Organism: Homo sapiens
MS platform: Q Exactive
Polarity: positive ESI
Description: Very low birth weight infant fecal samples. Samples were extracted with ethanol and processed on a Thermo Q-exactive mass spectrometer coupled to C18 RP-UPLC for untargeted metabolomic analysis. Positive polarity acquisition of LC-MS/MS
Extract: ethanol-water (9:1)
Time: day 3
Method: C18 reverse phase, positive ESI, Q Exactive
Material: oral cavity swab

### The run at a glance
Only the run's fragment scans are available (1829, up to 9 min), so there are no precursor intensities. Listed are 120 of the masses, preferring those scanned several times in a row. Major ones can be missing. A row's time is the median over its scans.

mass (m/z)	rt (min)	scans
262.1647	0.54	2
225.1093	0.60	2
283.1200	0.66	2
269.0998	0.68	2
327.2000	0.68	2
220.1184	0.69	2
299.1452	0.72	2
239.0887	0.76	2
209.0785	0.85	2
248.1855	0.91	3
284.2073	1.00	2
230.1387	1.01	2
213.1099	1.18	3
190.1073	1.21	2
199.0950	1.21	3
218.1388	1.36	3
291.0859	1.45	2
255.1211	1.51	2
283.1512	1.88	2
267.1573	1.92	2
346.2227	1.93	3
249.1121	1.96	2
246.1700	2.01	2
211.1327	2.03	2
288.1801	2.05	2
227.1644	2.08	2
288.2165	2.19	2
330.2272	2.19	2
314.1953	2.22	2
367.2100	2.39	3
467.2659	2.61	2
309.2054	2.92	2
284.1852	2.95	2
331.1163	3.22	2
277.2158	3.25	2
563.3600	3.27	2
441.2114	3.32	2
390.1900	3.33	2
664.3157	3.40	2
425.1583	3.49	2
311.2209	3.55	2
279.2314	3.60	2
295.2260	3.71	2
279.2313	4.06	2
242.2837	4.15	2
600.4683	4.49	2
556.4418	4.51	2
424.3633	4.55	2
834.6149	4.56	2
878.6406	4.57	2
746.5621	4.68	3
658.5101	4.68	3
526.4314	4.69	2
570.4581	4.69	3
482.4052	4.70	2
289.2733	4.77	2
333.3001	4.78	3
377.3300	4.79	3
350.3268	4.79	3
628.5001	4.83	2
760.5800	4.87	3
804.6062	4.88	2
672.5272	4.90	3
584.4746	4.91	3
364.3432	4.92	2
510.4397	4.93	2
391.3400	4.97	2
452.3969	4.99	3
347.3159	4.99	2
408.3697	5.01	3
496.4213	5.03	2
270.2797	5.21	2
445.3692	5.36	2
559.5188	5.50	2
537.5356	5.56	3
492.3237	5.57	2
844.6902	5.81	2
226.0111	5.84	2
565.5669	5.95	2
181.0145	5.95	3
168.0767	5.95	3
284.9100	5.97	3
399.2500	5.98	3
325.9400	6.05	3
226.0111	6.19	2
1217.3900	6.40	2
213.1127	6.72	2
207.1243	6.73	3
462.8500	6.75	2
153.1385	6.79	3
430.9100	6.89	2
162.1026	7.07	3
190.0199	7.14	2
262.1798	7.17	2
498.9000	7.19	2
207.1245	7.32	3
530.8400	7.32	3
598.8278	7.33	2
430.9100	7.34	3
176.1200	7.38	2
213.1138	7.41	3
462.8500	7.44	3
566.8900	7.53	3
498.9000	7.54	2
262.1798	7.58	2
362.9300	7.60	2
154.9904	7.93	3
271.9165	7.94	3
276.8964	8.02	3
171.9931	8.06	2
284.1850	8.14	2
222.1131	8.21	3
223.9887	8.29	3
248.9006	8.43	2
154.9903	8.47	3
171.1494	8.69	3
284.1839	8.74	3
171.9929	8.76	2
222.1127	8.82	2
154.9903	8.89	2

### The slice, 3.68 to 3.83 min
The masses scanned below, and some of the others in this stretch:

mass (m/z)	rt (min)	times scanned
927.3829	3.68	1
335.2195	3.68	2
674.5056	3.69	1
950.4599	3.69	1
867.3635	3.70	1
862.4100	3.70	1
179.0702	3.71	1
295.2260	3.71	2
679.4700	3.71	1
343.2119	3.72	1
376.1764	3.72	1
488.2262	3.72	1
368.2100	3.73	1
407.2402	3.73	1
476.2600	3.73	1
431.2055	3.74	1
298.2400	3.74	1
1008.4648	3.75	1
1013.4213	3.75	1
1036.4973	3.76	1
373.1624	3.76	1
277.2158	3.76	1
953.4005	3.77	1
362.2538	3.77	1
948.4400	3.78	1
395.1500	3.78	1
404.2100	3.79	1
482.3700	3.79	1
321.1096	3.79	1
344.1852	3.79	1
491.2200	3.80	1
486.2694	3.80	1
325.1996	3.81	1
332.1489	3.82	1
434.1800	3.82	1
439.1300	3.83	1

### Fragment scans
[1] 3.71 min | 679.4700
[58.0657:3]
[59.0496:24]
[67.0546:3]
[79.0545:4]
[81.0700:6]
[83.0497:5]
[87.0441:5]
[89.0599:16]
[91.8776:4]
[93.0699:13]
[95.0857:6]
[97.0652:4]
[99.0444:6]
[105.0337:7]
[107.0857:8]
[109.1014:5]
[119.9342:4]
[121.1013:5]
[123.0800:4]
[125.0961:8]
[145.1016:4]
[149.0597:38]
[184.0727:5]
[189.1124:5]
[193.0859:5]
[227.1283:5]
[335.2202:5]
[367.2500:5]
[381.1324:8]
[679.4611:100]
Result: Small ions: 145.1016 C11H13+, 121.1013 C9H13+, 109.1014 C8H13+, 107.0857 C8H11+, 97.0652 C6H9O+, 95.0857 C7H11+, 93.0699 C7H9+, 89.0599 C4H9O2+, 87.0441 C4H7O2+, 83.0497 C5H7O+, 81.0700 C6H9+, 79.0545 C6H7+, 67.0546 C5H7+, 59.0496 C3H7O+, 58.0657 C3H8N+. Possible markers: 89.0599 (polyethylene glycol unit). Formula: undetermined. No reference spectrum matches.

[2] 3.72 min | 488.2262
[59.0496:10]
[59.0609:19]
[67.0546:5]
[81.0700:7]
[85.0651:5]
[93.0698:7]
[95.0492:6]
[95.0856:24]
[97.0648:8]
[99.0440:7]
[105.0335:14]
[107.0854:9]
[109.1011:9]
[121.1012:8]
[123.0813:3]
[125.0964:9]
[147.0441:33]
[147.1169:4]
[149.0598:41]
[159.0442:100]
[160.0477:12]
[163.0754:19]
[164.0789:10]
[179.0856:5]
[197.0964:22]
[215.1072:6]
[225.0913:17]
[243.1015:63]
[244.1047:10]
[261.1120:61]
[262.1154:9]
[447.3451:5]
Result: Small ions: 121.1012 C9H13+, 109.1011 C8H13+, 107.0854 C8H11+, 95.0856 C7H11+, 93.0698 C7H9+, 81.0700 C6H9+, 59.0609 C2H7N2+, 59.0496 C3H7O+. Formula: undetermined. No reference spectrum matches.

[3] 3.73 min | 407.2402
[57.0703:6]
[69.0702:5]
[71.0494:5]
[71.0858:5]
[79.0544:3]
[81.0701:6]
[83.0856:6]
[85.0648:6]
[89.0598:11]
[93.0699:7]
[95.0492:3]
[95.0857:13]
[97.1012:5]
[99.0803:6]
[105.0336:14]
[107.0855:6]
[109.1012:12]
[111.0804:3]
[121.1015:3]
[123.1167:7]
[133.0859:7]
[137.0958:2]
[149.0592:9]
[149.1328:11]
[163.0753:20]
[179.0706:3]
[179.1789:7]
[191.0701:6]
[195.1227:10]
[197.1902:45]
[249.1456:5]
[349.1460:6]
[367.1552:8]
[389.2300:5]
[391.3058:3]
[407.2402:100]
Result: Best ion formula, uncertain: C21H36NaO6+.
Peaks: m/z 57.0703 C4H9+ | m/z 69.0702 C5H9+ | m/z 71.0494 C4H7O+ | m/z 71.0858 C5H11+ | m/z 79.0544 C6H7+ | m/z 81.0701 C6H9+ | m/z 83.0856 C6H11+ | m/z 85.0648 C5H9O+ | m/z 93.0699 C7H9+ | m/z 95.0492 C6H7O+ | m/z 95.0857 C7H11+ | m/z 97.1012 C7H13+ | m/z 99.0803 C6H11O+ | m/z 105.0336 C7H5O+ | m/z 107.0855 C8H11+ | m/z 109.1012 C8H13+ | m/z 111.0804 C7H11O+ | m/z 121.1015 C9H13+ | m/z 123.1167 C9H15+ | m/z 137.0958 C9H13O+ | m/z 149.0592 C9H9O2+ | m/z 149.1328 C11H17+ | m/z 163.0753 C10H11O2+ | m/z 179.0706 C10H11O3+ | m/z 179.1789 C13H23+ | m/z 191.0701 C11H11O3+ | m/z 195.1227 C8H19O5+ | m/z 197.1902 C13H25O+ | m/z 249.1456 C13H22NaO3+ | m/z 389.2300 C21H34NaO5+ | m/z 407.2402 precursor

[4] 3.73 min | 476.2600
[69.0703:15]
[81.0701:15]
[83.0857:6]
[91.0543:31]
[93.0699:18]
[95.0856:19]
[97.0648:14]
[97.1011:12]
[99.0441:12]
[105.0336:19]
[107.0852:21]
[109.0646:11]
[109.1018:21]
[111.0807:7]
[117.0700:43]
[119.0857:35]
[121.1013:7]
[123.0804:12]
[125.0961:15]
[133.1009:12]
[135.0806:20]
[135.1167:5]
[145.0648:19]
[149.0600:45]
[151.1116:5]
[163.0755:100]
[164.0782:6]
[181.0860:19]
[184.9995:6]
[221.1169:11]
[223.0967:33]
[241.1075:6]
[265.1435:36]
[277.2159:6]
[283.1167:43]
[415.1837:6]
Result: Small ions: 135.1167 C10H15+, 133.1009 C10H13+, 121.1013 C9H13+, 119.0857 C9H11+, 117.0700 C9H9+, 109.1018 C8H13+, 107.0852 C8H11+, 97.1011 C7H13+, 95.0856 C7H11+, 93.0699 C7H9+, 91.0543 C7H7+, 83.0857 C6H11+, 81.0701 C6H9+, 69.0703 C5H9+. Possible markers: 91.0543 (benzyl or tropylium). Formula: undetermined. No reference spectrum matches.

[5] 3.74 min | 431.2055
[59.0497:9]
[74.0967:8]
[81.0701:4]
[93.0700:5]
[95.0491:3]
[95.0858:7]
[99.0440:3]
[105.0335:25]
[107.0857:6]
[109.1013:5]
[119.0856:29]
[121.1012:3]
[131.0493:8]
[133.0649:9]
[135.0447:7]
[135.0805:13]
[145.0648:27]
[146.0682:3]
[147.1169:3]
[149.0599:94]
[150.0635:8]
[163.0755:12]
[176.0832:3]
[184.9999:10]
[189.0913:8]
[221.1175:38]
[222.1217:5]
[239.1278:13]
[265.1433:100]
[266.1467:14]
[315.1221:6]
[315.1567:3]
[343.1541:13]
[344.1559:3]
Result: Best ion formula, uncertain: C24H31O7+. This scan alone may not settle the call.
Peaks: m/z 59.0497 C3H7O+ | m/z 81.0701 C6H9+ | m/z 93.0700 C7H9+ | m/z 95.0858 C7H11+ | m/z 105.0335 C7H5O+ | m/z 107.0857 C8H11+ | m/z 109.1013 C8H13+ | m/z 119.0856 C9H11+ | m/z 131.0493 C9H7O+ | m/z 133.0649 C9H9O+ | m/z 135.0447 C8H7O2+ | m/z 135.0805 C9H11O+ | m/z 145.0648 C10H9O+ | m/z 149.0599 C9H9O2+ | m/z 163.0755 C10H11O2+ | m/z 189.0913 C12H13O2+ | m/z 221.1175 C13H17O3+ | m/z 239.1278 C13H19O4+ | m/z 265.1433 C15H21O4+ | m/z 315.1221 C18H19O5+ | m/z 343.1541 C20H23O5+

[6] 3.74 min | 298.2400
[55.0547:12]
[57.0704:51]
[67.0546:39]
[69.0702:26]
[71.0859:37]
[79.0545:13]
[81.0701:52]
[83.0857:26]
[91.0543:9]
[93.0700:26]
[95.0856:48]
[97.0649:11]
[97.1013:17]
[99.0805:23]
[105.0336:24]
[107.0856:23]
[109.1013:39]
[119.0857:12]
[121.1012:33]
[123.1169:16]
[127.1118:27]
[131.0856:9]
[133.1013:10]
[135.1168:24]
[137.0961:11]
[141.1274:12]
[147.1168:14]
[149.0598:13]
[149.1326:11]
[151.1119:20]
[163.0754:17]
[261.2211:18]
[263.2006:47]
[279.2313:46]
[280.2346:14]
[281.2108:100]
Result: Best ion formula, uncertain: C17H32NO3+. Another ion of the same compound would help confirm this.
Peaks: m/z 55.0547 C4H7+ | m/z 57.0704 C4H9+ | m/z 67.0546 C5H7+ | m/z 69.0702 C5H9+ | m/z 71.0859 C5H11+ | m/z 79.0545 C6H7+ | m/z 81.0701 C6H9+ | m/z 83.0857 C6H11+ | m/z 91.0543 C7H7+ | m/z 93.0700 C7H9+ | m/z 95.0856 C7H11+ | m/z 97.0649 C6H9O+ | m/z 97.1013 C7H13+ | m/z 99.0805 C6H11O+ | m/z 105.0336 C7H5O+ | m/z 107.0856 C8H11+ | m/z 109.1013 C8H13+ | m/z 119.0857 C9H11+ | m/z 121.1012 C9H13+ | m/z 123.1169 C9H15+ | m/z 127.1118 C8H15O+ | m/z 131.0856 C10H11+ | m/z 133.1013 C10H13+ | m/z 135.1168 C10H15+ | m/z 137.0961 C9H13O+ | m/z 141.1274 C9H17O+ | m/z 147.1168 C11H15+ | m/z 149.0598 C9H9O2+ | m/z 149.1326 C11H17+ | m/z 151.1119 C10H15O+ | m/z 163.0754 C10H11O2+ | m/z 263.2006 C17H27O2+ | m/z 281.2108 C17H29O3+

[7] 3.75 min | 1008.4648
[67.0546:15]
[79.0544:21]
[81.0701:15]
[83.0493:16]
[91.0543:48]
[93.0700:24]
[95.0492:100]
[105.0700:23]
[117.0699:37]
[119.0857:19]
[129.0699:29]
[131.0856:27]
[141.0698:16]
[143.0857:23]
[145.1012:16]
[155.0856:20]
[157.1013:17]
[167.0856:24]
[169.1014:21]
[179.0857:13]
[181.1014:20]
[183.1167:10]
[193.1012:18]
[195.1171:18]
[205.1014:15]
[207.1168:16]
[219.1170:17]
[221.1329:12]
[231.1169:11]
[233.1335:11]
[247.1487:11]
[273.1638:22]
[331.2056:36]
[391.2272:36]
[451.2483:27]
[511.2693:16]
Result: Small ions: 169.1014 C13H13+, 157.1013 C12H13+, 155.0856 C12H11+, 145.1012 C11H13+, 143.0857 C11H11+, 141.0698 C11H9+, 131.0856 C10H11+, 129.0699 C10H9+, 119.0857 C9H11+, 117.0699 C9H9+, 105.0700 C8H9+, 93.0700 C7H9+, 91.0543 C7H7+, 81.0701 C6H9+, 79.0544 C6H7+, 67.0546 C5H7+. Possible markers: 91.0543 (benzyl or tropylium). Formula: undetermined. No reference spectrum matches.

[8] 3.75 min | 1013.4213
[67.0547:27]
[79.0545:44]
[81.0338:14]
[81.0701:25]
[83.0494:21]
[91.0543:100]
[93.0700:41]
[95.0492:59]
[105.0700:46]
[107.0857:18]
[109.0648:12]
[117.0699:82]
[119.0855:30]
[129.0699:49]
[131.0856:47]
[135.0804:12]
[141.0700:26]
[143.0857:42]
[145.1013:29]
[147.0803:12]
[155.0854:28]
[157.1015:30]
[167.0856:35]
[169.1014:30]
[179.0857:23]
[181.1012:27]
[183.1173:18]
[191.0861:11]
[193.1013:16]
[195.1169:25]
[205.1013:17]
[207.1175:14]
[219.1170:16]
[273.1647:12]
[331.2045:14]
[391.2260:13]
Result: Small ions: 169.1014 C13H13+, 157.1015 C12H13+, 155.0854 C12H11+, 145.1013 C11H13+, 143.0857 C11H11+, 141.0700 C11H9+, 131.0856 C10H11+, 129.0699 C10H9+, 119.0855 C9H11+, 117.0699 C9H9+, 107.0857 C8H11+, 105.0700 C8H9+, 93.0700 C7H9+, 91.0543 C7H7+, 81.0701 C6H9+, 79.0545 C6H7+, 67.0547 C5H7+. Possible markers: 91.0543 (benzyl or tropylium). Formula: undetermined. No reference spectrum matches.

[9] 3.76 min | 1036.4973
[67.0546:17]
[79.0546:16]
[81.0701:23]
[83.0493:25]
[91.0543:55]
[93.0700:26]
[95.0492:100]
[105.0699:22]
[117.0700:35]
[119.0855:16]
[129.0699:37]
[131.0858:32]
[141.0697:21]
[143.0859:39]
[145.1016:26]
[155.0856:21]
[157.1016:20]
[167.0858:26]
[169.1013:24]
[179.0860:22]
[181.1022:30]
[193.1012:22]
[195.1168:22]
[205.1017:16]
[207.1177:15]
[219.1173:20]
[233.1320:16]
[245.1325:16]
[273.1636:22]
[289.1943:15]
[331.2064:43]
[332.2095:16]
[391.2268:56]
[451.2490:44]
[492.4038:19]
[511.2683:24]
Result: Small ions: 169.1013 C13H13+, 157.1016 C12H13+, 155.0856 C12H11+, 145.1016 C11H13+, 143.0859 C11H11+, 141.0697 C11H9+, 131.0858 C10H11+, 129.0699 C10H9+, 119.0855 C9H11+, 117.0700 C9H9+, 105.0699 C8H9+, 93.0700 C7H9+, 91.0543 C7H7+, 81.0701 C6H9+, 79.0546 C6H7+, 67.0546 C5H7+. Possible markers: 91.0543 (benzyl or tropylium). Formula: undetermined. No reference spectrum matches.

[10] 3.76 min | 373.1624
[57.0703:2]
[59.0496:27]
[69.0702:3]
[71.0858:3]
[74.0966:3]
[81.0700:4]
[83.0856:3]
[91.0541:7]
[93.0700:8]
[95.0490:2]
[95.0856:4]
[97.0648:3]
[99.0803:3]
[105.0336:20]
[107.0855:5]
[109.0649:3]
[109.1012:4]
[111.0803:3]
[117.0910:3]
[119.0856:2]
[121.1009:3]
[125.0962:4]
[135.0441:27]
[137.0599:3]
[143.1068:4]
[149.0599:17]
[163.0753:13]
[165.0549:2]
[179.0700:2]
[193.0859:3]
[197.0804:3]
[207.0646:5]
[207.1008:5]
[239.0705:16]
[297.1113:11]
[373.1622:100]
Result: Best ion formula, uncertain: C21H25O6+. This scan alone may not settle the call.
Peaks: m/z 57.0703 C4H9+ | m/z 59.0496 C3H7O+ | m/z 69.0702 C5H9+ | m/z 71.0858 C5H11+ | m/z 81.0700 C6H9+ | m/z 83.0856 C6H11+ | m/z 91.0541 C7H7+ | m/z 93.0700 C7H9+ | m/z 95.0490 C6H7O+ | m/z 95.0856 C7H11+ | m/z 97.0648 C6H9O+ | m/z 99.0803 C6H11O+ | m/z 105.0336 C7H5O+ | m/z 107.0855 C8H11+ | m/z 109.0649 C7H9O+ | m/z 109.1012 C8H13+ | m/z 111.0803 C7H11O+ | m/z 117.0910 C6H13O2+ | m/z 119.0856 C9H11+ | m/z 121.1009 C9H13+ | m/z 125.0962 C8H13O+ | m/z 135.0441 C8H7O2+ | m/z 137.0599 C8H9O2+ | m/z 143.1068 C8H15O2+ | m/z 149.0599 C9H9O2+ | m/z 163.0753 C10H11O2+ | m/z 165.0549 C9H9O3+ | m/z 179.0700 C10H11O3+ | m/z 193.0859 C11H13O3+ | m/z 197.0804 C10H13O4+ | m/z 207.0646 C11H11O4+ | m/z 207.1008 C12H15O3+ | m/z 239.0705 C15H11O3+ | m/z 297.1113 C18H17O4+ | m/z 373.1622 precursor

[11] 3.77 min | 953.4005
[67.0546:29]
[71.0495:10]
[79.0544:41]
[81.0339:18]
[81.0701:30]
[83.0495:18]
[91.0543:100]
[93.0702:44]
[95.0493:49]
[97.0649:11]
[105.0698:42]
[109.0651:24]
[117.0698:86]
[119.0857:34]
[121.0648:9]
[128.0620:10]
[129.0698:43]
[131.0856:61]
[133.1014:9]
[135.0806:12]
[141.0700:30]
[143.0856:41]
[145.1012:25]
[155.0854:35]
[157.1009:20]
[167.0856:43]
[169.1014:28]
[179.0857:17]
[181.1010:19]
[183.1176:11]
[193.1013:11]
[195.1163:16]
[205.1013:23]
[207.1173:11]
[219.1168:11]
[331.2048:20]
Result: Small ions: 169.1014 C13H13+, 157.1009 C12H13+, 155.0854 C12H11+, 145.1012 C11H13+, 143.0856 C11H11+, 141.0700 C11H9+, 133.1014 C10H13+, 131.0856 C10H11+, 129.0698 C10H9+, 119.0857 C9H11+, 117.0698 C9H9+, 105.0698 C8H9+, 93.0702 C7H9+, 91.0543 C7H7+, 81.0701 C6H9+, 79.0544 C6H7+, 67.0546 C5H7+. Possible markers: 91.0543 (benzyl or tropylium). Formula: undetermined. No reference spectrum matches.

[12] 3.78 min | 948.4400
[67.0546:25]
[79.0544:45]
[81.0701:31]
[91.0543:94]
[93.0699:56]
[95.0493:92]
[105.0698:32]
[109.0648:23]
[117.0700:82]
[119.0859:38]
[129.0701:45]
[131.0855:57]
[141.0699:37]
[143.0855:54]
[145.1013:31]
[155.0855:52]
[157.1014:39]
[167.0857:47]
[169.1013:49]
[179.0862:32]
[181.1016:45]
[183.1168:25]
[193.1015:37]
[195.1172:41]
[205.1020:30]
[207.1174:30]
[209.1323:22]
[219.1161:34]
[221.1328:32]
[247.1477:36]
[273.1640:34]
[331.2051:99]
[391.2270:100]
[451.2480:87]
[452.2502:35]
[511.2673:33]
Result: Small ions: 169.1013 C13H13+, 157.1014 C12H13+, 155.0855 C12H11+, 145.1013 C11H13+, 143.0855 C11H11+, 141.0699 C11H9+, 131.0855 C10H11+, 129.0701 C10H9+, 119.0859 C9H11+, 117.0700 C9H9+, 105.0698 C8H9+, 93.0699 C7H9+, 91.0543 C7H7+, 81.0701 C6H9+, 79.0544 C6H7+, 67.0546 C5H7+. Possible markers: 91.0543 (benzyl or tropylium). Formula: undetermined. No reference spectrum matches.

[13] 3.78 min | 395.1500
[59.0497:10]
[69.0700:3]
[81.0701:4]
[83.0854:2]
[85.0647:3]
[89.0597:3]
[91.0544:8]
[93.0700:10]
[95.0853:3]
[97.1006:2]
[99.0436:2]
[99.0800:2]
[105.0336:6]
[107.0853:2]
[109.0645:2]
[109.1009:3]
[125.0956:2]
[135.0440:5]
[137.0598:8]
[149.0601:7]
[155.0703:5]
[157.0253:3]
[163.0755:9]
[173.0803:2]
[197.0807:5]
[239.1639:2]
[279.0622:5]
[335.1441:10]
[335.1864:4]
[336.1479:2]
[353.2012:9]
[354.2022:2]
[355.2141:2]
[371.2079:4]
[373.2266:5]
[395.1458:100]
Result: Small ions: 109.1009 C8H13+, 107.0853 C8H11+, 97.1006 C7H13+, 95.0853 C7H11+, 93.0700 C7H9+, 91.0544 C7H7+, 89.0597 C4H9O2+, 83.0854 C6H11+, 81.0701 C6H9+, 69.0700 C5H9+, 59.0497 C3H7O+. Possible markers: 91.0544 (benzyl or tropylium), 89.0597 (polyethylene glycol unit). Formula: undetermined. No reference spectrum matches.

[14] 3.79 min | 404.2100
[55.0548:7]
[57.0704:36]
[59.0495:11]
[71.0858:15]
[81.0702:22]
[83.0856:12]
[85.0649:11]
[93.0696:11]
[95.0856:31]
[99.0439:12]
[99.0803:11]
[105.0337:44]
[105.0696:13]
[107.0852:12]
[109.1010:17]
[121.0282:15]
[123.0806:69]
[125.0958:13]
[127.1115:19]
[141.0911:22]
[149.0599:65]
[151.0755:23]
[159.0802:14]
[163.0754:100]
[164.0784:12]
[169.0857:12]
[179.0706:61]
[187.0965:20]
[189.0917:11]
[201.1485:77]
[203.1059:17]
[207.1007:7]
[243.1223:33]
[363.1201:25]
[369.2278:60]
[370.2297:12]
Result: C22H30NO6+; most likely C22H26O6 as [M+NH4]+. No structure assigned. This scan alone may not settle the call.
Peaks: m/z 55.0548 C4H7+ | m/z 57.0704 C4H9+ | m/z 59.0495 C3H7O+ | m/z 71.0858 C5H11+ | m/z 81.0702 C6H9+ | m/z 83.0856 C6H11+ | m/z 85.0649 C5H9O+ | m/z 93.0696 C7H9+ | m/z 95.0856 C7H11+ | m/z 99.0439 C5H7O2+ | m/z 99.0803 C6H11O+ | m/z 105.0337 C7H5O+ | m/z 105.0696 C8H9+ | m/z 107.0852 C8H11+ | m/z 109.1010 C8H13+ | m/z 121.0282 C7H5O2+ | m/z 123.0806 C8H11O+ | m/z 125.0958 C8H13O+ | m/z 127.1115 C8H15O+ | m/z 141.0911 C8H13O2+ | m/z 149.0599 C9H9O2+ | m/z 151.0755 C9H11O2+ | m/z 159.0802 C11H11O+ | m/z 163.0754 C10H11O2+ | m/z 169.0857 C9H13O3+ | m/z 179.0706 C10H11O3+ | m/z 187.0965 C9H15O4+ | m/z 189.0917 C12H13O2+ | m/z 201.1485 C11H21O3+ | m/z 203.1059 C13H15O2+ | m/z 207.1007 C12H15O3+ | m/z 243.1223 C12H19O5+

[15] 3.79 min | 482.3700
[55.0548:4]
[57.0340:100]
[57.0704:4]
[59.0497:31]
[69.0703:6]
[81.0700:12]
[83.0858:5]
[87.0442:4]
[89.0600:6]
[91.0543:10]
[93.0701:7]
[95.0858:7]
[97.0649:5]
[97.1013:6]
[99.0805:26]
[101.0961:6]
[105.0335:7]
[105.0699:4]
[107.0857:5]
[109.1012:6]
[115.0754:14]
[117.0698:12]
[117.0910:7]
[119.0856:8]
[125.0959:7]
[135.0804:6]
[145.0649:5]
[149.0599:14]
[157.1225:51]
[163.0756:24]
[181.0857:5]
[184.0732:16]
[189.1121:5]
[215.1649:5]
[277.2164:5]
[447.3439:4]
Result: C24H52NO8+; most likely C24H48O8 as [M+NH4]+. No structure assigned.
Chance of each structure for C24H48O8 [M+NH4]+: C=CCOCC(C)OCC(C)OCC(C)OCC(C)OCC(C)OCC(C)OCC(C)O (in silico), p=0.10 | 1,5,9,13,17,21,25,29-octaoxacyclodotriacontane, C1COCCCOCCCOCCCOCCCOCCCOCCCOCCCOC1, p=0.08 | other, p=0.82
Peaks: m/z 55.0548 C4H7+ | m/z 57.0340 C3H5O+ | m/z 57.0704 C4H9+ | m/z 59.0497 C3H7O+ | m/z 69.0703 C5H9+ | m/z 81.0700 C6H9+ | m/z 83.0858 C6H11+ | m/z 87.0442 C4H7O2+ | m/z 89.0600 C4H9O2+ | m/z 91.0543 C7H7+ | m/z 93.0701 C7H9+ | m/z 95.0858 C7H11+ | m/z 97.0649 C6H9O+ | m/z 97.1013 C7H13+ | m/z 99.0805 C6H11O+ | m/z 101.0961 C6H13O+ | m/z 105.0335 C7H5O+ | m/z 105.0699 C8H9+ | m/z 107.0857 C8H11+ | m/z 109.1012 C8H13+ | m/z 115.0754 C6H11O2+ | m/z 117.0698 C9H9+ | m/z 117.0910 C6H13O2+ | m/z 119.0856 C9H11+ | m/z 125.0959 C8H13O+ | m/z 135.0804 C9H11O+ | m/z 145.0649 C10H9O+ | m/z 149.0599 C9H9O2+ | m/z 157.1225 C9H17O2+ | m/z 163.0756 C10H11O2+ | m/z 181.0857 C10H13O3+ | m/z 189.1121 C9H17O4+ | m/z 215.1649 C12H23O3+

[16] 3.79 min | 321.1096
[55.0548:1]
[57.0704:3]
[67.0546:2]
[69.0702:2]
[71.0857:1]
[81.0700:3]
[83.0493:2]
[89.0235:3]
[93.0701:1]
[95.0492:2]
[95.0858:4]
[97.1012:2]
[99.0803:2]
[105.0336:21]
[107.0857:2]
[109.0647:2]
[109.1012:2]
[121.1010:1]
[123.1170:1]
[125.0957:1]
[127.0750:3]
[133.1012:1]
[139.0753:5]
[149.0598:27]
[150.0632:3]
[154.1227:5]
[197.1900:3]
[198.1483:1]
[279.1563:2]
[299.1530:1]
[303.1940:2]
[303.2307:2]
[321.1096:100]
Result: Best ion formula, uncertain: C15H22KO5+.
Peaks: m/z 57.0704 C4H9+ | m/z 67.0546 C5H7+ | m/z 69.0702 C5H9+ | m/z 71.0857 C5H11+ | m/z 81.0700 C6H9+ | m/z 83.0493 C5H7O+ | m/z 89.0235 C3H5O3+ | m/z 95.0492 C6H7O+ | m/z 95.0858 C7H11+ | m/z 97.1012 C7H13+ | m/z 99.0803 C6H11O+ | m/z 105.0336 C7H5O+ | m/z 107.0857 C8H11+ | m/z 109.0647 C7H9O+ | m/z 109.1012 C8H13+ | m/z 123.1170 C9H15+ | m/z 125.0957 C8H13O+ | m/z 127.0750 C7H11O2+ | m/z 139.0753 C8H11O2+ | m/z 149.0598 C9H9O2+ | m/z 321.1096 precursor

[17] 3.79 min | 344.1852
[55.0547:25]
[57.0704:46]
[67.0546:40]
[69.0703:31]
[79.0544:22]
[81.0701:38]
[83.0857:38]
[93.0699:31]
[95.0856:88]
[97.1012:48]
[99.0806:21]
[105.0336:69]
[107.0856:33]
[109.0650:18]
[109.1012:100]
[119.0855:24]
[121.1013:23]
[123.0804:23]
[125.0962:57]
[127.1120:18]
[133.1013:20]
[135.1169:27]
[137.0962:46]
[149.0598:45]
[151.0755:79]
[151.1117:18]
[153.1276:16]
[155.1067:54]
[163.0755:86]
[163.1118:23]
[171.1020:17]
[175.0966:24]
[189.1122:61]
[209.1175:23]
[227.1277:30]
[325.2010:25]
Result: C20H26NO4+; most likely C20H22O4 as [M+NH4]+. No structure assigned.
Peaks: m/z 55.0547 C4H7+ | m/z 57.0704 C4H9+ | m/z 67.0546 C5H7+ | m/z 69.0703 C5H9+ | m/z 79.0544 C6H7+ | m/z 81.0701 C6H9+ | m/z 83.0857 C6H11+ | m/z 93.0699 C7H9+ | m/z 95.0856 C7H11+ | m/z 97.1012 C7H13+ | m/z 99.0806 C6H11O+ | m/z 105.0336 C7H5O+ | m/z 107.0856 C8H11+ | m/z 109.0650 C7H9O+ | m/z 109.1012 C8H13+ | m/z 119.0855 C9H11+ | m/z 121.1013 C9H13+ | m/z 123.0804 C8H11O+ | m/z 125.0962 C8H13O+ | m/z 127.1120 C8H15O+ | m/z 133.1013 C10H13+ | m/z 135.1169 C10H15+ | m/z 137.0962 C9H13O+ | m/z 149.0598 C9H9O2+ | m/z 151.0755 C9H11O2+ | m/z 151.1117 C10H15O+ | m/z 153.1276 C10H17O+ | m/z 155.1067 C9H15O2+ | m/z 163.0755 C10H11O2+ | m/z 163.1118 C11H15O+ | m/z 171.1020 C9H15O3+ | m/z 175.0966 C8H15O4+ | m/z 189.1122 C9H17O4+ | m/z 209.1175 C12H17O3+ | m/z 227.1277 C12H19O4+

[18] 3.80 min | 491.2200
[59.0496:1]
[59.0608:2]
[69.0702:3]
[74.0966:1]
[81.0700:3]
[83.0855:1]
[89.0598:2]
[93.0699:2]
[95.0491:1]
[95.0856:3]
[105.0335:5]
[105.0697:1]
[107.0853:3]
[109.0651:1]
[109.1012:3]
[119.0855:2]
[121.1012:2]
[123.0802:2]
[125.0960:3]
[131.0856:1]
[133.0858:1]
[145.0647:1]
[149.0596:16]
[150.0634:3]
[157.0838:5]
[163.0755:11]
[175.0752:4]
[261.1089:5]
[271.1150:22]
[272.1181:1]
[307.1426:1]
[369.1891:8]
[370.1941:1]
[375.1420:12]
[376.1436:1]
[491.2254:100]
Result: Small ions: 131.0856 C10H11+, 121.1012 C9H13+, 119.0855 C9H11+, 109.1012 C8H13+, 107.0853 C8H11+, 105.0697 C8H9+, 95.0856 C7H11+, 93.0699 C7H9+, 89.0598 C4H9O2+, 83.0855 C6H11+, 81.0700 C6H9+, 74.0966 C4H12N+, 69.0702 C5H9+, 59.0608 C2H7N2+, 59.0496 C3H7O+. Formula: undetermined. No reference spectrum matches.

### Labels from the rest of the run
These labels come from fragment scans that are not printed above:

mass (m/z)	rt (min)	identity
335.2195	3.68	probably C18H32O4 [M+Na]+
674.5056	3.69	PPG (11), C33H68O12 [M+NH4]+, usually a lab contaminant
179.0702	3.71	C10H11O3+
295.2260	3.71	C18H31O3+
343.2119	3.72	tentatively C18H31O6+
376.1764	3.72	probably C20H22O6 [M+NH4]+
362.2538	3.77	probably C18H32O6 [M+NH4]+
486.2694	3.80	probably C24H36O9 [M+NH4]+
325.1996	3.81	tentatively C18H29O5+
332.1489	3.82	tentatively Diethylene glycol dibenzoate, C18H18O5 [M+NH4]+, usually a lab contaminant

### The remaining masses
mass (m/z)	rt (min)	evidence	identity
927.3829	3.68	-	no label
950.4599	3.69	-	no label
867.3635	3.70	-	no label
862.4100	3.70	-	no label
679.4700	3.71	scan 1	no label
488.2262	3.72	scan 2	no label
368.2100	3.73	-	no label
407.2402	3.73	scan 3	tentatively C21H36NaO6+
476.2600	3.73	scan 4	no label
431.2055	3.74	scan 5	tentatively C24H31O7+
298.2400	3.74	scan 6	tentatively C17H32NO3+
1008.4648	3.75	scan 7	no label
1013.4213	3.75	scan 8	no label
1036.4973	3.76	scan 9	no label
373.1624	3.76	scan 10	tentatively C21H25O6+
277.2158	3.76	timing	probably [M+H-2H2O]+ of the molecule that gives 335.2195 (C18H32O4)
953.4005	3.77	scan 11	no label
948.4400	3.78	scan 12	no label
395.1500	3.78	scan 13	no label
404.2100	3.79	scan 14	probably C22H26O6 [M+NH4]+
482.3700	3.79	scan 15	probably C24H48O8 [M+NH4]+
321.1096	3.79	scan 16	tentatively C15H22KO5+
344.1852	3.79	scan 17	probably C20H22O4 [M+NH4]+
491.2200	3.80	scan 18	no label
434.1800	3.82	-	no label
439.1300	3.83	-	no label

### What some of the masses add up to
- At 3.68 min, 2 masses probably come from one molecule, C18H32O4: 335.2195 [M+Na]+ and 277.2158 [M+H-2H2O]+.